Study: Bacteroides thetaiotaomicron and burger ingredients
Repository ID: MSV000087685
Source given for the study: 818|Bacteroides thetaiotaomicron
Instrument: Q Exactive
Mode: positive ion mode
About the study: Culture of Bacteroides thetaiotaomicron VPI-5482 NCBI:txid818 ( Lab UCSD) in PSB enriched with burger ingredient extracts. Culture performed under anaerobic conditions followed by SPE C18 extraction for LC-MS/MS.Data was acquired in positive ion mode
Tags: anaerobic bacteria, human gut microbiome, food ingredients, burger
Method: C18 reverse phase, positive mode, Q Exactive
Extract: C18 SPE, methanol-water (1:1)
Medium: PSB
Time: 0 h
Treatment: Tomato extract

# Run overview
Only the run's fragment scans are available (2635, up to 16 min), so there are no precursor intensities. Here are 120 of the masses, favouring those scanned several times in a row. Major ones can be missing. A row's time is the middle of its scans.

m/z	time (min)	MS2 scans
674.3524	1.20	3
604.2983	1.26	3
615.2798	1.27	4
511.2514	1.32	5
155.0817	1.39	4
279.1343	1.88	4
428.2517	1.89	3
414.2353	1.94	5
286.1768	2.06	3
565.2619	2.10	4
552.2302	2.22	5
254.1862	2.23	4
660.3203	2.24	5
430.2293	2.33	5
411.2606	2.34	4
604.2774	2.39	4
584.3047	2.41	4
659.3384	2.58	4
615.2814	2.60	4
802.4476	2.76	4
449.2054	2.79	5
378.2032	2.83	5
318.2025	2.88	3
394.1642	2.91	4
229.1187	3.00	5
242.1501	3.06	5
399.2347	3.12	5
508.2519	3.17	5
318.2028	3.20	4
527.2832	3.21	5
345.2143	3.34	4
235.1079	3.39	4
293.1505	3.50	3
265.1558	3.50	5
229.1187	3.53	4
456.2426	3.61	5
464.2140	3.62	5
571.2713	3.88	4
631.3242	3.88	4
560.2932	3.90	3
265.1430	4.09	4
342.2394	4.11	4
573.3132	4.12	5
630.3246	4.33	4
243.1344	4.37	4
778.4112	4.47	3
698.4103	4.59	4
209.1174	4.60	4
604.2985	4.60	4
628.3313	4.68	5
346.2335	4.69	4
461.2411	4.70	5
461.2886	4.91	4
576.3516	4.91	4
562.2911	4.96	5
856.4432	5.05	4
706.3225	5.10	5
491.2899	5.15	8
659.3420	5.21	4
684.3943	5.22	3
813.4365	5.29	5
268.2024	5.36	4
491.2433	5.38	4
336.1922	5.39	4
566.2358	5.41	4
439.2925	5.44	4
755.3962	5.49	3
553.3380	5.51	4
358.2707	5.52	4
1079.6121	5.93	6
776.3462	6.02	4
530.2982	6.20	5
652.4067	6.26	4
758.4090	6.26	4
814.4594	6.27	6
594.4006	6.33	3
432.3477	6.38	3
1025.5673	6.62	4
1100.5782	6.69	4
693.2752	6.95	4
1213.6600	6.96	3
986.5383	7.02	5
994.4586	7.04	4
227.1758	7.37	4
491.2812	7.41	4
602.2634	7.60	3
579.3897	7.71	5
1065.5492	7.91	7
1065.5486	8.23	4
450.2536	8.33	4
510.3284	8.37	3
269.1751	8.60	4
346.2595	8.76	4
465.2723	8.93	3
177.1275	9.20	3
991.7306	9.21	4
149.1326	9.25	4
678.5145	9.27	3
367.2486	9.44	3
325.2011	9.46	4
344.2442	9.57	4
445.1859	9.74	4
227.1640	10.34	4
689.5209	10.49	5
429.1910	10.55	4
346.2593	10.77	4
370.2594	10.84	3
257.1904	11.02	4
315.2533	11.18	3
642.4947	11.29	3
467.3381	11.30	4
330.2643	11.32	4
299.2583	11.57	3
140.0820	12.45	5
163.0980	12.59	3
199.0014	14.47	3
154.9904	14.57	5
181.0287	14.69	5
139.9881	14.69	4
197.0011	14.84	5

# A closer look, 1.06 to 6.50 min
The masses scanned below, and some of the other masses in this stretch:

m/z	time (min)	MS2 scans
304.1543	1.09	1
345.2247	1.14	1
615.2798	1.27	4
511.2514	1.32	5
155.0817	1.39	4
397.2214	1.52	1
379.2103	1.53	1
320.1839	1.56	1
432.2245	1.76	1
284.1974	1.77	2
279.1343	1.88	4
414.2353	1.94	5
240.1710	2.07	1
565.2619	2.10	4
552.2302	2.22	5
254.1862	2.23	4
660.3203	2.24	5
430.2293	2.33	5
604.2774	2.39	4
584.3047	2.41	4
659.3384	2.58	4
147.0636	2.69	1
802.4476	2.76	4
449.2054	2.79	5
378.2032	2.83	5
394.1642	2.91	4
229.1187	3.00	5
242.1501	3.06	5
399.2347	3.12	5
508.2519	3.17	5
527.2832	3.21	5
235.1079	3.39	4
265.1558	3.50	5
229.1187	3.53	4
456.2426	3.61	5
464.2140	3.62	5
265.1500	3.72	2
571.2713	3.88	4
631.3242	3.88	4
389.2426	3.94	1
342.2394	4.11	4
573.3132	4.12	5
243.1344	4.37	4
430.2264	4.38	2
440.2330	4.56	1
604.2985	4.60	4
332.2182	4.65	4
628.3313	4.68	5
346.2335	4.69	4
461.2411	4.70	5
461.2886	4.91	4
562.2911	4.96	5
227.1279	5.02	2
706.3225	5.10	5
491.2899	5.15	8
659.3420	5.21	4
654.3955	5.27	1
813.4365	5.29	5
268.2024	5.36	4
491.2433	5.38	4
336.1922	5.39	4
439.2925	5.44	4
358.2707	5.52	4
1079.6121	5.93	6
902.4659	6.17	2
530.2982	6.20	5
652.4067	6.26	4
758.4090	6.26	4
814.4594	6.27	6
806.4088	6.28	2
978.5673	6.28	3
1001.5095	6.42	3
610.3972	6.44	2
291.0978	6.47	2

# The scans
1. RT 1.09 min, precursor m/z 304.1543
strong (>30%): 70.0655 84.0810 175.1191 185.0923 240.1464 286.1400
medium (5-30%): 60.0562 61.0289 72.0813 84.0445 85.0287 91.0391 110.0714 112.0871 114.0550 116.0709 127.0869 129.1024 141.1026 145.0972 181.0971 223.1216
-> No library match. Formula: undetermined. By mass alone: 145.0972 C6H13N2O2+, 141.1026 C7H13N2O+, 129.1024 C6H13N2O+, 127.0869 C6H11N2O+, 116.0709 C5H10NO2+, 114.0550 C5H8NO2+, 112.0871 C5H10N3+, 110.0714 C5H8N3+, 91.0391 C3H7O3+, 85.0287 C4H5O2+, 84.0810 C5H10N+, 84.0445 C4H6NO+, 72.0813 C4H10N+, 70.0655 C4H8N+, 61.0289 C2H5O2+.

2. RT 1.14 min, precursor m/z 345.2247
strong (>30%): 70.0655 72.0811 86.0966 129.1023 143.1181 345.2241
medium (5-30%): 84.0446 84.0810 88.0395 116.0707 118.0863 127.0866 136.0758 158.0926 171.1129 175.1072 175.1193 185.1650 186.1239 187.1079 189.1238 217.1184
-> Likely formula C14H28N6O4 ([M+H]+, ion C14H29N6O4+). (p = 0.73).
Peaks:
  345.2241: precursor
  217.1184: C9H17N2O4+
  189.1238: C8H17N2O3+
  187.1079: C8H15N2O3+
  186.1239: C8H16N3O2+
  185.1650: C10H21N2O+
  175.1193: C6H15N4O2+
  175.1072: C7H15N2O3+
  171.1129: C8H15N2O2+
  158.0926: C6H12N3O2+
  143.1181: C7H15N2O+
  136.0758: C8H10NO+
  129.1023: C6H13N2O+
  127.0866: C6H11N2O+
  118.0863: C5H12NO2+
  116.0707: C5H10NO2+
  88.0395: C3H6NO2+
  86.0966: C5H12N+
  84.0810: C5H10N+
  84.0446: C4H6NO+
  72.0811: C4H10N+
  70.0655: C4H8N+

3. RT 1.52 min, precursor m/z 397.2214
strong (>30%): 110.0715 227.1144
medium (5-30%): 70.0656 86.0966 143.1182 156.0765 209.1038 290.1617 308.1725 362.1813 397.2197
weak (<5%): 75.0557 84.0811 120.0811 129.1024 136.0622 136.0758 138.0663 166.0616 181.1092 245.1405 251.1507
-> Likely formula C17H28N6O5 ([M+H]+, ion C17H29N6O5+). (p = 0.80).
Peaks:
  397.2197: precursor
  308.1725: C14H22N5O3+
  290.1617: C14H20N5O2+
  227.1144: C9H15N4O3+
  209.1038: C9H13N4O2+
  156.0765: C6H10N3O2+
  143.1182: C7H15N2O+
  138.0663: C6H8N3O+
  129.1024: C6H13N2O+
  110.0715: C5H8N3+
  86.0966: C5H12N+
  84.0811: C5H10N+
  70.0656: C4H8N+

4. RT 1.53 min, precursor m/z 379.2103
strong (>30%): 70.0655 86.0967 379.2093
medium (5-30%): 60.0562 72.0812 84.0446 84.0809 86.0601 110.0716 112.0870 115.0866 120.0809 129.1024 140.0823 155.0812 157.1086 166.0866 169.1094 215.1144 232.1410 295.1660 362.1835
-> Likely Arg-Gly-Phe, NC(N)=NCCCC(N)C(=O)NCC(=O)NC(Cc1ccccc1)C(=O)O or a close isomer (C17H26N6O4, [M+H]+). (p = 0.70). Class: Polypeptides.
Peaks:
  379.2093: precursor
  362.1835: C17H24N5O4+
  232.1410: C8H18N5O3+
  215.1144: C8H15N4O3+
  169.1094: C7H13N4O+
  166.0866: C9H12NO2+
  157.1086: C6H13N4O+
  155.0812: C7H11N2O2+
  140.0823: C6H10N3O+
  129.1024: C6H13N2O+
  120.0809: C8H10N+
  115.0866: C5H11N2O+
  112.0870: C5H10N3+
  110.0716: C5H8N3+
  86.0967: C5H12N+
  86.0601: C4H8NO+
  84.0809: C5H10N+
  84.0446: C4H6NO+
  72.0812: C4H10N+
  70.0655: C4H8N+

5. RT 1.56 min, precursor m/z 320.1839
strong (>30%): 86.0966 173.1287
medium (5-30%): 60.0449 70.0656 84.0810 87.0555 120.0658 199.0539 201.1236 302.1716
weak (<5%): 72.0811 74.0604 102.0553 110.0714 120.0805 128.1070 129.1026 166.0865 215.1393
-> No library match. Formula: undetermined. By mass alone: 173.1287 C8H17N2O2+, 120.0658 C4H10NO3+, 87.0555 C3H7N2O+, 86.0966 C5H12N+, 84.0810 C5H10N+, 70.0656 C4H8N+, 60.0449 C2H6NO+.

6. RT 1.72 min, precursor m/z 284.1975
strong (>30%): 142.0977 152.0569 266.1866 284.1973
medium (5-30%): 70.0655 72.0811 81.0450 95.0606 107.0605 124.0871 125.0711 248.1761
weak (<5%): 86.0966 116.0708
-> Likely formula C14H25N3O3 ([M+H]+, ion C14H26N3O3+). A better scan would help confirm this. (p = 0.87).
Peaks:
  284.1973: precursor
  266.1866: C14H24N3O2+
  248.1761: C14H22N3O+
  142.0977: C6H12N3O+
  125.0711: C6H9N2O+
  124.0871: C6H10N3+
  107.0605: C6H7N2+
  95.0606: C5H7N2+
  86.0966: C5H12N+
  81.0450: C4H5N2+
  72.0811: C4H10N+
  70.0655: C4H8N+

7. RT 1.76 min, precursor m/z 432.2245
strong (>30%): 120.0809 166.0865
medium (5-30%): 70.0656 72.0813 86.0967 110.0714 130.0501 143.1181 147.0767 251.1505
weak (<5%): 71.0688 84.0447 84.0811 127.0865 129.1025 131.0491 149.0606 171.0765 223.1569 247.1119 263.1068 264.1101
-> Best ion formula, uncertain: C21H30N5O5+. This spectrum alone may not be enough to confirm it. (p = 0.61).
Peaks:
  251.1505: C12H19N4O2+
  166.0865: C9H12NO2+
  147.0767: C5H11N2O3+
  143.1181: C7H15N2O+
  130.0501: C5H8NO3+
  129.1025: C6H13N2O+
  120.0809: C8H10N+
  110.0714: C5H8N3+
  86.0967: C5H12N+
  84.0811: C5H10N+
  84.0447: C4H6NO+
  72.0813: C4H10N+
  70.0656: C4H8N+

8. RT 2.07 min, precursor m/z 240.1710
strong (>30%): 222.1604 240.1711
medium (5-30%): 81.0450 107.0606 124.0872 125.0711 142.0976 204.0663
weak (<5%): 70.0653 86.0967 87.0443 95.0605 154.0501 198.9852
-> Likely CCCCCC(=O)NC(CO)Cc1cnc[nH]1 (C12H21N3O2, [M+H]+). (p = 0.72). Class: Fatty Acyls.
Peaks:
  240.1711: precursor
  222.1604: C12H20N3O+
  142.0976: C6H12N3O+
  125.0711: C6H9N2O+
  124.0872: C6H10N3+
  107.0606: C6H7N2+
  95.0605: C5H7N2+
  86.0967: C5H12N+
  81.0450: C4H5N2+
Ranked candidates for C12H21N3O2 [M+H]+:
  CCCCCC(=O)NC(CO)Cc1cnc[nH]1, p=0.72
  none of these, p=0.28

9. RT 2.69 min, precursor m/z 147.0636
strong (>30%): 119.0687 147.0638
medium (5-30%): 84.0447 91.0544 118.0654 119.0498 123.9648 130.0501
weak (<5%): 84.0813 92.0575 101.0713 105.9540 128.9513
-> The ion is C9H8NO+. The selected precursor is its M+1 isotope peak.

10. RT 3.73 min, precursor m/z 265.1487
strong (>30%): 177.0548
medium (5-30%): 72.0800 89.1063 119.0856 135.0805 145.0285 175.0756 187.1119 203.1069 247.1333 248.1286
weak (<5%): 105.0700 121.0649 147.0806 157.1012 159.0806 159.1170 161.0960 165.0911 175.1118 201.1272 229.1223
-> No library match. Formula: undetermined.

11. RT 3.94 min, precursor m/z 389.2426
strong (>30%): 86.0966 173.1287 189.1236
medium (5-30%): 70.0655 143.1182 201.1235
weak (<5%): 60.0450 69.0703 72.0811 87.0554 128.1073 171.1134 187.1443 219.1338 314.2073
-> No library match. Candidate ion formulas, none certain: C22H33N2O4+ 0.18. By mass alone: 173.1287 C8H17N2O2+, 143.1182 C7H15N2O+, 86.0966 C5H12N+, 70.0655 C4H8N+.

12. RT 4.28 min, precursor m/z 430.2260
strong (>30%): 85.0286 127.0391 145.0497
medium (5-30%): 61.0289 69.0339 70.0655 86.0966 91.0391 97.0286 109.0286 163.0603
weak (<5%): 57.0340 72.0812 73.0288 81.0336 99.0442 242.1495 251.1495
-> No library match. Candidate ion formulas, none certain: C21H36NO6S+ 0.85. If C21H36NO6S+: assigned ions: 163.0603 C6H11O5+, 145.0497 C6H9O4+, 127.0391 C6H7O3+, 109.0286 C6H5O2+, 97.0286 C5H5O2+, 91.0391 C3H7O3+, 86.0966 C5H12N+, 85.0286 C4H5O2+, 70.0655 C4H8N+, 69.0339 C4H5O+, 61.0289 C2H5O2+.

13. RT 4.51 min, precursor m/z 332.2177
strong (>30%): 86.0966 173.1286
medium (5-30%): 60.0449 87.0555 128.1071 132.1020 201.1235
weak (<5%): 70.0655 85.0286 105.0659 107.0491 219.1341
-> Likely formula C15H29N3O5 ([M+H]+, ion C15H30N3O5+). (p = 1.00).
Peaks:
  201.1235: C9H17N2O3+
  173.1286: C8H17N2O2+
  132.1020: C6H14NO2+
  128.1071: C7H14NO+
  87.0555: C3H7N2O+
  86.0966: C5H12N+
  60.0449: C2H6NO+
Ranked candidates for C15H29N3O5 [M+H]+:
  Ser-Ile-Ile, CCC(C)C(NC(=O)C(NC(=O)C(N)CO)C(C)CC)C(=O)O, p=0.16
  Ser-Ile-Leu, CCC(C)C(NC(=O)C(N)CO)C(=O)NC(CC(C)C)C(=O)O, p=0.10
  Ser-Leu-Leu, CC(C)CC(NC(=O)C(CC(C)C)NC(=O)C(N)CO)C(=O)O, p=0.04
  Ser-Leu-Ile, CCC(C)C(NC(=O)C(CC(C)C)NC(=O)C(N)CO)C(=O)O, p=0.04
  none of these, p=0.66

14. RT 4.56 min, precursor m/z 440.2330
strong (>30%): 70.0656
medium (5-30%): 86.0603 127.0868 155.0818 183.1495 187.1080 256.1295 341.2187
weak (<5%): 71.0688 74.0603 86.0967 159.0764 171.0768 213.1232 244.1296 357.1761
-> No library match. Candidate ion formulas, none certain: C20H34N5O4S+ 0.21. By mass alone: 155.0818 C7H11N2O2+, 127.0868 C6H11N2O+, 86.0603 C4H8NO+, 70.0656 C4H8N+.

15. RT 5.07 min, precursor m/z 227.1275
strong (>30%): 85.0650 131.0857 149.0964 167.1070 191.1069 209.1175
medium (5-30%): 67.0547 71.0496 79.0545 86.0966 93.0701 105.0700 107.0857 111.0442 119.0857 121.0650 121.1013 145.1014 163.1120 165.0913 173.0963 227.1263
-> Likely 12-hydroxyjasmonic acid, O=C(O)CC1CCC(=O)C1CC=CCCO (C12H18O4, [M+H]+). (p = 0.87). Class: Fatty Acyls.
Peaks:
  227.1263: precursor
  209.1175: C12H17O3+
  191.1069: C12H15O2+
  173.0963: C12H13O+
  167.1070: C10H15O2+
  165.0913: C10H13O2+
  163.1120: C11H15O+
  149.0964: C10H13O+
  145.1014: C11H13+
  131.0857: C10H11+
  121.1013: C9H13+
  121.0650: C8H9O+
  119.0857: C9H11+
  111.0442: C6H7O2+
  107.0857: C8H11+
  105.0700: C8H9+
  93.0701: C7H9+
  85.0650: C5H9O+
  79.0545: C6H7+
  71.0496: C4H7O+
  67.0547: C5H7+
Ranked candidates for C12H18O4 [M+H]+:
  12-hydroxyjasmonic acid, O=C(O)CC1CCC(=O)C1CC=CCCO, p=0.87
  5-[2-(5-acetyloxolan-2-yl)ethyl]oxolan-2-one, CC(=O)C1CCC(CCC2CCC(=O)O2)O1, p=0.03
  none of these, p=0.10

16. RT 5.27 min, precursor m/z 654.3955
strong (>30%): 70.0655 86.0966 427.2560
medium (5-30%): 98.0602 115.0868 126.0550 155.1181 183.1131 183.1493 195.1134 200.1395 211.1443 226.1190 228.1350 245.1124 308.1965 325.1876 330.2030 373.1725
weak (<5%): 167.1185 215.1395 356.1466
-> Best ion formula, uncertain: C34H52N7O6+. (p = 0.56).
Peaks:
  427.2560: C20H35N4O6+
  356.1466: C16H18N7O3+
  325.1876: C15H25N4O4+
  308.1965: C16H26N3O3+
  228.1350: C10H18N3O3+
  226.1190: C10H16N3O3+
  215.1395: C10H19N2O3+
  211.1443: C11H19N2O2+
  200.1395: C9H18N3O2+
  195.1134: C10H15N2O2+
  183.1493: C10H19N2O+
  183.1131: C9H15N2O2+
  167.1185: C9H15N2O+
  155.1181: C8H15N2O+
  126.0550: C6H8NO2+
  115.0868: C5H11N2O+
  98.0602: C5H8NO+
  86.0966: C5H12N+
  70.0655: C4H8N+

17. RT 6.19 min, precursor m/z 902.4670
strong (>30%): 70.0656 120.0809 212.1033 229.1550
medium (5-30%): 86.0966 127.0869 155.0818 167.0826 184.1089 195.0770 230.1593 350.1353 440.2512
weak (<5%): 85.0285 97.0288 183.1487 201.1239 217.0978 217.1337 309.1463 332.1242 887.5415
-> [M+H]+ of C42H63N9O13; a weak lead is CCC(C)C(NC(=O)C1CCCN1C(=O)C(CC(N)=O)NC(=O)C1CCCN1C(=O)C(NC(=O)C(CC(=O)O)NC(=O)C(CO)NC(=O)C(N)Cc1ccccc1)C(C)CC)C(=O)O or something close to it. (p = 0.51). Class: Peptidomimetics.
Peaks:
  332.1242: C16H18N3O5+
  309.1463: C16H17N6O+
  229.1550: C11H21N2O3+
  217.0978: C12H13N2O2+
  212.1033: C9H14N3O3+
  201.1239: C9H17N2O3+
  195.0770: C9H11N2O3+
  184.1089: C8H14N3O2+
  167.0826: C8H11N2O2+
  155.0818: C7H11N2O2+
  127.0869: C6H11N2O+
  120.0809: C8H10N+
  86.0966: C5H12N+
  85.0285: C4H5O2+
  70.0656: C4H8N+
Ranked candidates for C42H63N9O13 [M+H]+:
  CCC(C)C(NC(=O)C1CCCN1C(=O)C(CC(N)=O)NC(=O)C1CCCN1C(=O)C(NC(=O)C(CC(=O)O)NC(=O)C(CO)NC(=O)C(N)Cc1ccccc1)C(C)CC)C(=O)O, p=0.28
  CCC(C)C(NC(=O)C(CC(=O)O)NC(=O)C(CO)NC(=O)C(N)Cc1ccccc1)C(=O)N1CCCC1C(=O)NC(CC(N)=O)C(=O)N1CCCC1C(=O)NC(CC(C)C)C(=O)O (in silico), p=0.03
  none of these, p=0.69

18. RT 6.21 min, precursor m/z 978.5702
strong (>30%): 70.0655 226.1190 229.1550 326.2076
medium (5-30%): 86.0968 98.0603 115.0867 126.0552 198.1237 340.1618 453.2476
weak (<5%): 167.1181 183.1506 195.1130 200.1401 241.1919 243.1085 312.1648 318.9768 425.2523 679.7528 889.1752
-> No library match. Formula: undetermined. By mass alone: 126.0552 C6H8NO2+, 115.0867 C5H11N2O+, 98.0603 C5H8NO+, 86.0968 C5H12N+, 70.0655 C4H8N+.

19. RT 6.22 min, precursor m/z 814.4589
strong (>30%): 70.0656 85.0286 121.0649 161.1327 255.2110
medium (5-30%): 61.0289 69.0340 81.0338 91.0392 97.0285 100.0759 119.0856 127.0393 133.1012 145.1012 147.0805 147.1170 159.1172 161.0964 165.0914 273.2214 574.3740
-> Likely formula C41H67NO15 ([M+H]+, ion C41H68NO15+). (p = 0.71).
Peaks:
  574.3740: C33H52NO7+
  273.2214: C19H29O+
  255.2110: C19H27+
  165.0914: C10H13O2+
  161.1327: C12H17+
  161.0964: C11H13O+
  159.1172: C12H15+
  147.1170: C11H15+
  147.0805: C10H11O+
  145.1012: C11H13+
  133.1012: C10H13+
  127.0393: C6H7O3+
  121.0649: C8H9O+
  119.0856: C9H11+
  100.0759: C5H10NO+
  97.0285: C5H5O2+
  91.0392: C3H7O3+
  85.0286: C4H5O2+
  81.0338: C5H5O+
  70.0656: C4H8N+
  69.0340: C4H5O+
  61.0289: C2H5O2+

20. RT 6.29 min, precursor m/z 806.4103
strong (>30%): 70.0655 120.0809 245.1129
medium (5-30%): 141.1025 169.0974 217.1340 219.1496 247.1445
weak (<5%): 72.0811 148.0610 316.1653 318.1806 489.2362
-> Likely CC(NC(=O)C(NC(=O)C(N)Cc1ccccc1)C(C)C)C(=O)N1CCCC1C(=O)NC(Cc1ccccc1)C(=O)N1CCCC1C(=O)NC(CCC(=O)O)C(=O)O or a close isomer (C41H55N7O10, [M+H]+). (p = 0.74).
Peaks:
  247.1445: C14H19N2O2+
  245.1129: C10H17N2O5+
  219.1496: C13H19N2O+
  217.1340: C13H17N2O+
  169.0974: C8H13N2O2+
  141.1025: C7H13N2O+
  120.0809: C8H10N+
  72.0811: C4H10N+
  70.0655: C4H8N+

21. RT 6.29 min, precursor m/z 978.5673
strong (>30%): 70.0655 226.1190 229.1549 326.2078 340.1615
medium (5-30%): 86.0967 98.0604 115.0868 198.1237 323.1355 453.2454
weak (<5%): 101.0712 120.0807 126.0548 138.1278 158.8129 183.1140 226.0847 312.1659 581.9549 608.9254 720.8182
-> Best ion formula, uncertain: C45H76N11O13+. (p = 0.59).
Peaks:
  326.2078: C16H28N3O4+
  323.1355: C14H19N4O5+
  229.1549: C11H21N2O3+
  226.1190: C10H16N3O3+
  198.1237: C9H16N3O2+
  126.0548: C6H8NO2+
  115.0868: C5H11N2O+
  101.0712: C4H9N2O+
  98.0604: C5H8NO+
  86.0967: C5H12N+
  70.0655: C4H8N+

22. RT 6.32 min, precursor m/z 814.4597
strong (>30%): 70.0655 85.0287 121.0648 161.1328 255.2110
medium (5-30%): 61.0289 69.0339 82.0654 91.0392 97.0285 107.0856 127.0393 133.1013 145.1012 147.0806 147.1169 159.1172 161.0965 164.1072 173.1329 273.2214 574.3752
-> Likely formula C41H67NO15 ([M+H]+, ion C41H68NO15+). (p = 0.71). Class: Steroids and steroid derivatives.
Peaks:
  574.3752: C33H52NO7+
  273.2214: C19H29O+
  255.2110: C19H27+
  173.1329: C13H17+
  164.1072: C10H14NO+
  161.1328: C12H17+
  161.0965: C11H13O+
  159.1172: C12H15+
  147.1169: C11H15+
  147.0806: C10H11O+
  145.1012: C11H13+
  133.1013: C10H13+
  127.0393: C6H7O3+
  121.0648: C8H9O+
  107.0856: C8H11+
  97.0285: C5H5O2+
  91.0392: C3H7O3+
  85.0287: C4H5O2+
  82.0654: C5H8N+
  70.0655: C4H8N+
  69.0339: C4H5O+
  61.0289: C2H5O2+

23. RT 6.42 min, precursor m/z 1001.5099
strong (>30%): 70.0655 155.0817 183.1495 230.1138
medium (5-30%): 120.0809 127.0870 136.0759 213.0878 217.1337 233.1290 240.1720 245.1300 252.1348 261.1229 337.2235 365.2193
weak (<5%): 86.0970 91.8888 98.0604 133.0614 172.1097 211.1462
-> [M+H]+ of C50H68N10O12; a weak lead is CCC(C)C(NC(=O)C1CCCN1C(=O)CNC(=O)C1CCCN1C(=O)C(Cc1ccccc1)NC(=O)C1CCCN1C(=O)C(N)Cc1ccc(O)cc1)C(=O)N1CCCC1C(=O)NC(CC(N)=O)C(=O)O or something close to it. (p = 0.51).
Peaks:
  261.1229: C14H17N2O3+
  252.1348: C12H18N3O3+
  233.1290: C13H17N2O2+
  230.1138: C9H16N3O4+
  217.1337: C13H17N2O+
  183.1495: C10H19N2O+
  155.0817: C7H11N2O2+
  136.0759: C8H10NO+
  127.0870: C6H11N2O+
  120.0809: C8H10N+
  86.0970: C5H12N+
  70.0655: C4H8N+
Ranked candidates for C50H68N10O12 [M+H]+:
  CCC(C)C(NC(=O)C1CCCN1C(=O)CNC(=O)C1CCCN1C(=O)C(Cc1ccccc1)NC(=O)C1CCCN1C(=O)C(N)Cc1ccc(O)cc1)C(=O)N1CCCC1C(=O)NC(CC(N)=O)C(=O)O, p=0.41
  none of these, p=0.59

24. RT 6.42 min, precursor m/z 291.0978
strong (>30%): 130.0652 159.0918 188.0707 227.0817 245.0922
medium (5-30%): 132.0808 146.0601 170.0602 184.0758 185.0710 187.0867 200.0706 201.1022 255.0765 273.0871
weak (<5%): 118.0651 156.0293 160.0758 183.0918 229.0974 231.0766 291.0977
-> [M+H]+ of C14H14N2O5; best candidate, uncertain: Malonyltryptophan, O=C(O)CC(=O)NC(Cc1c[nH]c2ccccc12)C(=O)O. (p = 0.68). Class: Carboxylic acids and derivatives.
Peaks:
  291.0977: precursor
  273.0871: C14H13N2O4+
  255.0765: C14H11N2O3+
  245.0922: C13H13N2O3+
  227.0817: C13H11N2O2+
  201.1022: C12H13N2O+
  200.0706: C12H10NO2+
  188.0707: C11H10NO2+
  187.0867: C11H11N2O+
  185.0710: C11H9N2O+
  184.0758: C12H10NO+
  183.0918: C12H11N2+
  170.0602: C11H8NO+
  160.0758: C10H10NO+
  159.0918: C10H11N2+
  146.0601: C9H8NO+
  132.0808: C9H10N+
  130.0652: C9H8N+
Ranked candidates for C14H14N2O5 [M+H]+:
  Malonyltryptophan, O=C(O)CC(=O)NC(Cc1c[nH]c2ccccc12)C(=O)O, p=0.68
  none of these, p=0.32

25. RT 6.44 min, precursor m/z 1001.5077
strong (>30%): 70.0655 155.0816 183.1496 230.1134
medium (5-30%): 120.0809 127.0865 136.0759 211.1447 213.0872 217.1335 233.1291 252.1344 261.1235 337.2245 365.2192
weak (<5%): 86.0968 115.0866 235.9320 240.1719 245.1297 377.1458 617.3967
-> [M+H]+ of C50H68N10O12; a weak lead is CCC(C)C(NC(=O)C1CCCN1C(=O)CNC(=O)C1CCCN1C(=O)C(Cc1ccccc1)NC(=O)C1CCCN1C(=O)C(N)Cc1ccc(O)cc1)C(=O)N1CCCC1C(=O)NC(CC(N)=O)C(=O)O or something close to it. (p = 0.51).
Peaks:
  337.2245: C17H29N4O3+
  261.1235: C14H17N2O3+
  252.1344: C12H18N3O3+
  233.1291: C13H17N2O2+
  230.1134: C9H16N3O4+
  217.1335: C13H17N2O+
  213.0872: C9H13N2O4+
  211.1447: C11H19N2O2+
  183.1496: C10H19N2O+
  155.0816: C7H11N2O2+
  136.0759: C8H10NO+
  127.0865: C6H11N2O+
  120.0809: C8H10N+
  86.0968: C5H12N+
  70.0655: C4H8N+
Ranked candidates for C50H68N10O12 [M+H]+:
  CCC(C)C(NC(=O)C1CCCN1C(=O)CNC(=O)C1CCCN1C(=O)C(Cc1ccccc1)NC(=O)C1CCCN1C(=O)C(N)Cc1ccc(O)cc1)C(=O)N1CCCC1C(=O)NC(CC(N)=O)C(=O)O, p=0.41
  none of these, p=0.59

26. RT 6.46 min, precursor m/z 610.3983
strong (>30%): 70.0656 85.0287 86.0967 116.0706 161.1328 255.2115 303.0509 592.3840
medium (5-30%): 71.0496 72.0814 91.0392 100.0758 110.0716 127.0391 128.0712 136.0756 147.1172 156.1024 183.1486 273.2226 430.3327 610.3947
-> Likely formula C33H55NO9 ([M+H]+, ion C33H56NO9+). (p = 0.81).
Peaks:
  610.3947: precursor
  592.3840: C33H54NO8+
  430.3327: C27H44NO3+
  303.0509: C15H11O7+
  273.2226: C19H29O+
  255.2115: C19H27+
  161.1328: C12H17+
  156.1024: C8H14NO2+
  147.1172: C11H15+
  136.0756: C8H10NO+
  128.0712: C6H10NO2+
  127.0391: C6H7O3+
  116.0706: C5H10NO2+
  100.0758: C5H10NO+
  91.0392: C3H7O3+
  86.0967: C5H12N+
  85.0287: C4H5O2+
  72.0814: C4H10N+
  71.0496: C4H7O+
  70.0656: C4H8N+
Ranked candidates for C33H55NO9 [M+H]+:
  CC1C2C(CC3C4CCC5CC(OC6OC(CO)C(O)C(O)C6O)CCC5(C)C4CCC32C)OC12NCC(CO)CC2O (in silico), p=0.12
  none of these, p=0.88

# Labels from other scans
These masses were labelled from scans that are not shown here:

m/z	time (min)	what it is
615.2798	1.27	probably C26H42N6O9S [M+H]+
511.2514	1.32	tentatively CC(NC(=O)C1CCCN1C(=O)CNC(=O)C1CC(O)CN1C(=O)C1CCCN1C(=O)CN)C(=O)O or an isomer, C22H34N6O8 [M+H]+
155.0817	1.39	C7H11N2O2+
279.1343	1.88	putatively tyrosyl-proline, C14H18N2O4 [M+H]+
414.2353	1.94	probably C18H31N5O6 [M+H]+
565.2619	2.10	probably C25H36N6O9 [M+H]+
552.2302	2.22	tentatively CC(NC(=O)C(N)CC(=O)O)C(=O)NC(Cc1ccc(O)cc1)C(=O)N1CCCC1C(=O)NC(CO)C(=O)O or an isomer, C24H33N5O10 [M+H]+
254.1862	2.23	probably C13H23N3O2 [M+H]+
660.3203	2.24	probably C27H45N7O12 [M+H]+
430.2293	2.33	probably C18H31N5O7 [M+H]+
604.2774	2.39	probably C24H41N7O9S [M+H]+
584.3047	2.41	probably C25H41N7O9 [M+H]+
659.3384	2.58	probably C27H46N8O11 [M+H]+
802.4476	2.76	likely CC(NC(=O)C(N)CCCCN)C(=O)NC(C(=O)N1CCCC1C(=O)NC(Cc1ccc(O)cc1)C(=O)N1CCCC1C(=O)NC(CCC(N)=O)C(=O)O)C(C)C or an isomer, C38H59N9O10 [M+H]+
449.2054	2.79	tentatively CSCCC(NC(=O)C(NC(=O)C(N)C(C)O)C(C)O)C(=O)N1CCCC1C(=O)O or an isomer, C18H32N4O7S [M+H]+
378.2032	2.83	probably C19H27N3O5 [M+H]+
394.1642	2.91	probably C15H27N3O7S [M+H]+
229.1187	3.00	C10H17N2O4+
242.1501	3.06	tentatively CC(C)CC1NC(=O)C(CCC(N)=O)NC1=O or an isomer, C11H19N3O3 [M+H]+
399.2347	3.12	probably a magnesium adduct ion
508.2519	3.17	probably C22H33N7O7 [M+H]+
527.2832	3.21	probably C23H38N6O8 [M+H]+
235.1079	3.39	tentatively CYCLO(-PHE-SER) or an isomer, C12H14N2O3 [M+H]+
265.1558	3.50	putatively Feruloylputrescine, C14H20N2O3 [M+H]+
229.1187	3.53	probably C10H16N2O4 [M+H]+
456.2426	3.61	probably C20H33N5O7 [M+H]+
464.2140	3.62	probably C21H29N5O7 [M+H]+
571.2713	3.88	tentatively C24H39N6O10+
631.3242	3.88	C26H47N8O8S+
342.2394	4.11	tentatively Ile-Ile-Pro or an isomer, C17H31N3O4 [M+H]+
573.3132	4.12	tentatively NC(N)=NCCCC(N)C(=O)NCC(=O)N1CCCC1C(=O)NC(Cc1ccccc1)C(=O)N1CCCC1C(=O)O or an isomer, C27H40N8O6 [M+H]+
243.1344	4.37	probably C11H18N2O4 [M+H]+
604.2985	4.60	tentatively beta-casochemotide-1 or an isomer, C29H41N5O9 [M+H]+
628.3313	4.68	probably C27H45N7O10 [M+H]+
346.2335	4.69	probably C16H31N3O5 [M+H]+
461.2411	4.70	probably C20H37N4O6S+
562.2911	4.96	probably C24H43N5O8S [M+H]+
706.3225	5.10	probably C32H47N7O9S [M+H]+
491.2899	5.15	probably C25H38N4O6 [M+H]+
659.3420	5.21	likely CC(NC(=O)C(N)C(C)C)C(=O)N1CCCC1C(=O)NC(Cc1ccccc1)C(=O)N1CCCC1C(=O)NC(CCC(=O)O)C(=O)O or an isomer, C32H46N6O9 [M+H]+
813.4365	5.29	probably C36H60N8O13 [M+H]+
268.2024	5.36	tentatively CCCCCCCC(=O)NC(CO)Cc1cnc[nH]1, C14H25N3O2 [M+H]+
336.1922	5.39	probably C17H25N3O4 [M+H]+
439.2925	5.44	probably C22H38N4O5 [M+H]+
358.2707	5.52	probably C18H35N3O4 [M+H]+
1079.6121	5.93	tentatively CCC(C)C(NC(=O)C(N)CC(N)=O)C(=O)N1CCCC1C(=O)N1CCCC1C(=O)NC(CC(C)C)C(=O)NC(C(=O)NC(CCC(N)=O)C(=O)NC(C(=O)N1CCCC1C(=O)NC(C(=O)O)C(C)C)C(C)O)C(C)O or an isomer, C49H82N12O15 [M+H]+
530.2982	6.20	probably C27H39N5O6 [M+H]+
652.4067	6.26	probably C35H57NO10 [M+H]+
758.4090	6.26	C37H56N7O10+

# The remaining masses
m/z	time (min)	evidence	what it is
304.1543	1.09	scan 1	unlabelled
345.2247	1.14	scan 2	probably C14H28N6O4 [M+H]+
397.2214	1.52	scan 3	probably C17H28N6O5 [M+H]+
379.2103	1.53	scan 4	likely Arg-Gly-Phe or an isomer, C17H26N6O4 [M+H]+
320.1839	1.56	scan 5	unlabelled
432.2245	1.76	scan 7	tentatively C21H30N5O5+
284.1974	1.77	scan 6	probably C14H25N3O3 [M+H]+
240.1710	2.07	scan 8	likely CCCCCC(=O)NC(CO)Cc1cnc[nH]1, C12H21N3O2 [M+H]+
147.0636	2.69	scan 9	perhaps an isotope peak of C9H8NO+
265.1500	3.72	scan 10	unlabelled
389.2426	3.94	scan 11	unlabelled
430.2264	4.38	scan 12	unlabelled
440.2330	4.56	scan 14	unlabelled
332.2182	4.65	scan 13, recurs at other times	probably C15H29N3O5 [M+H]+ (perhaps background, or a peak's tail)
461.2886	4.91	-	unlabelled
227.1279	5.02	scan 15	likely 12-hydroxyjasmonic acid, C12H18O4 [M+H]+
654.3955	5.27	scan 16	tentatively C34H52N7O6+
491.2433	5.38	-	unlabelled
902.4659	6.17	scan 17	tentatively CCC(C)C(NC(=O)C1CCCN1C(=O)C(CC(N)=O)NC(=O)C1CCCN1C(=O)C(NC(=O)C(CC(=O)O)NC(=O)C(CO)NC(=O)C(N)Cc1ccccc1)C(C)CC)C(=O)O or an isomer, C42H63N9O13 [M+H]+
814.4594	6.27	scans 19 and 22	probably C41H67NO15 [M+H]+
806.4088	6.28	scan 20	likely CC(NC(=O)C(NC(=O)C(N)Cc1ccccc1)C(C)C)C(=O)N1CCCC1C(=O)NC(Cc1ccccc1)C(=O)N1CCCC1C(=O)NC(CCC(=O)O)C(=O)O or an isomer, C41H55N7O10 [M+H]+
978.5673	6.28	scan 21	tentatively C45H76N11O13+
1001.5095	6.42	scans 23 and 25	tentatively CCC(C)C(NC(=O)C1CCCN1C(=O)CNC(=O)C1CCCN1C(=O)C(Cc1ccccc1)NC(=O)C1CCCN1C(=O)C(N)Cc1ccc(O)cc1)C(=O)N1CCCC1C(=O)NC(CC(N)=O)C(=O)O or an isomer, C50H68N10O12 [M+H]+
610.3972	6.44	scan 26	probably C33H55NO9 [M+H]+
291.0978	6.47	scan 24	tentatively Malonyltryptophan, C14H14N2O5 [M+H]+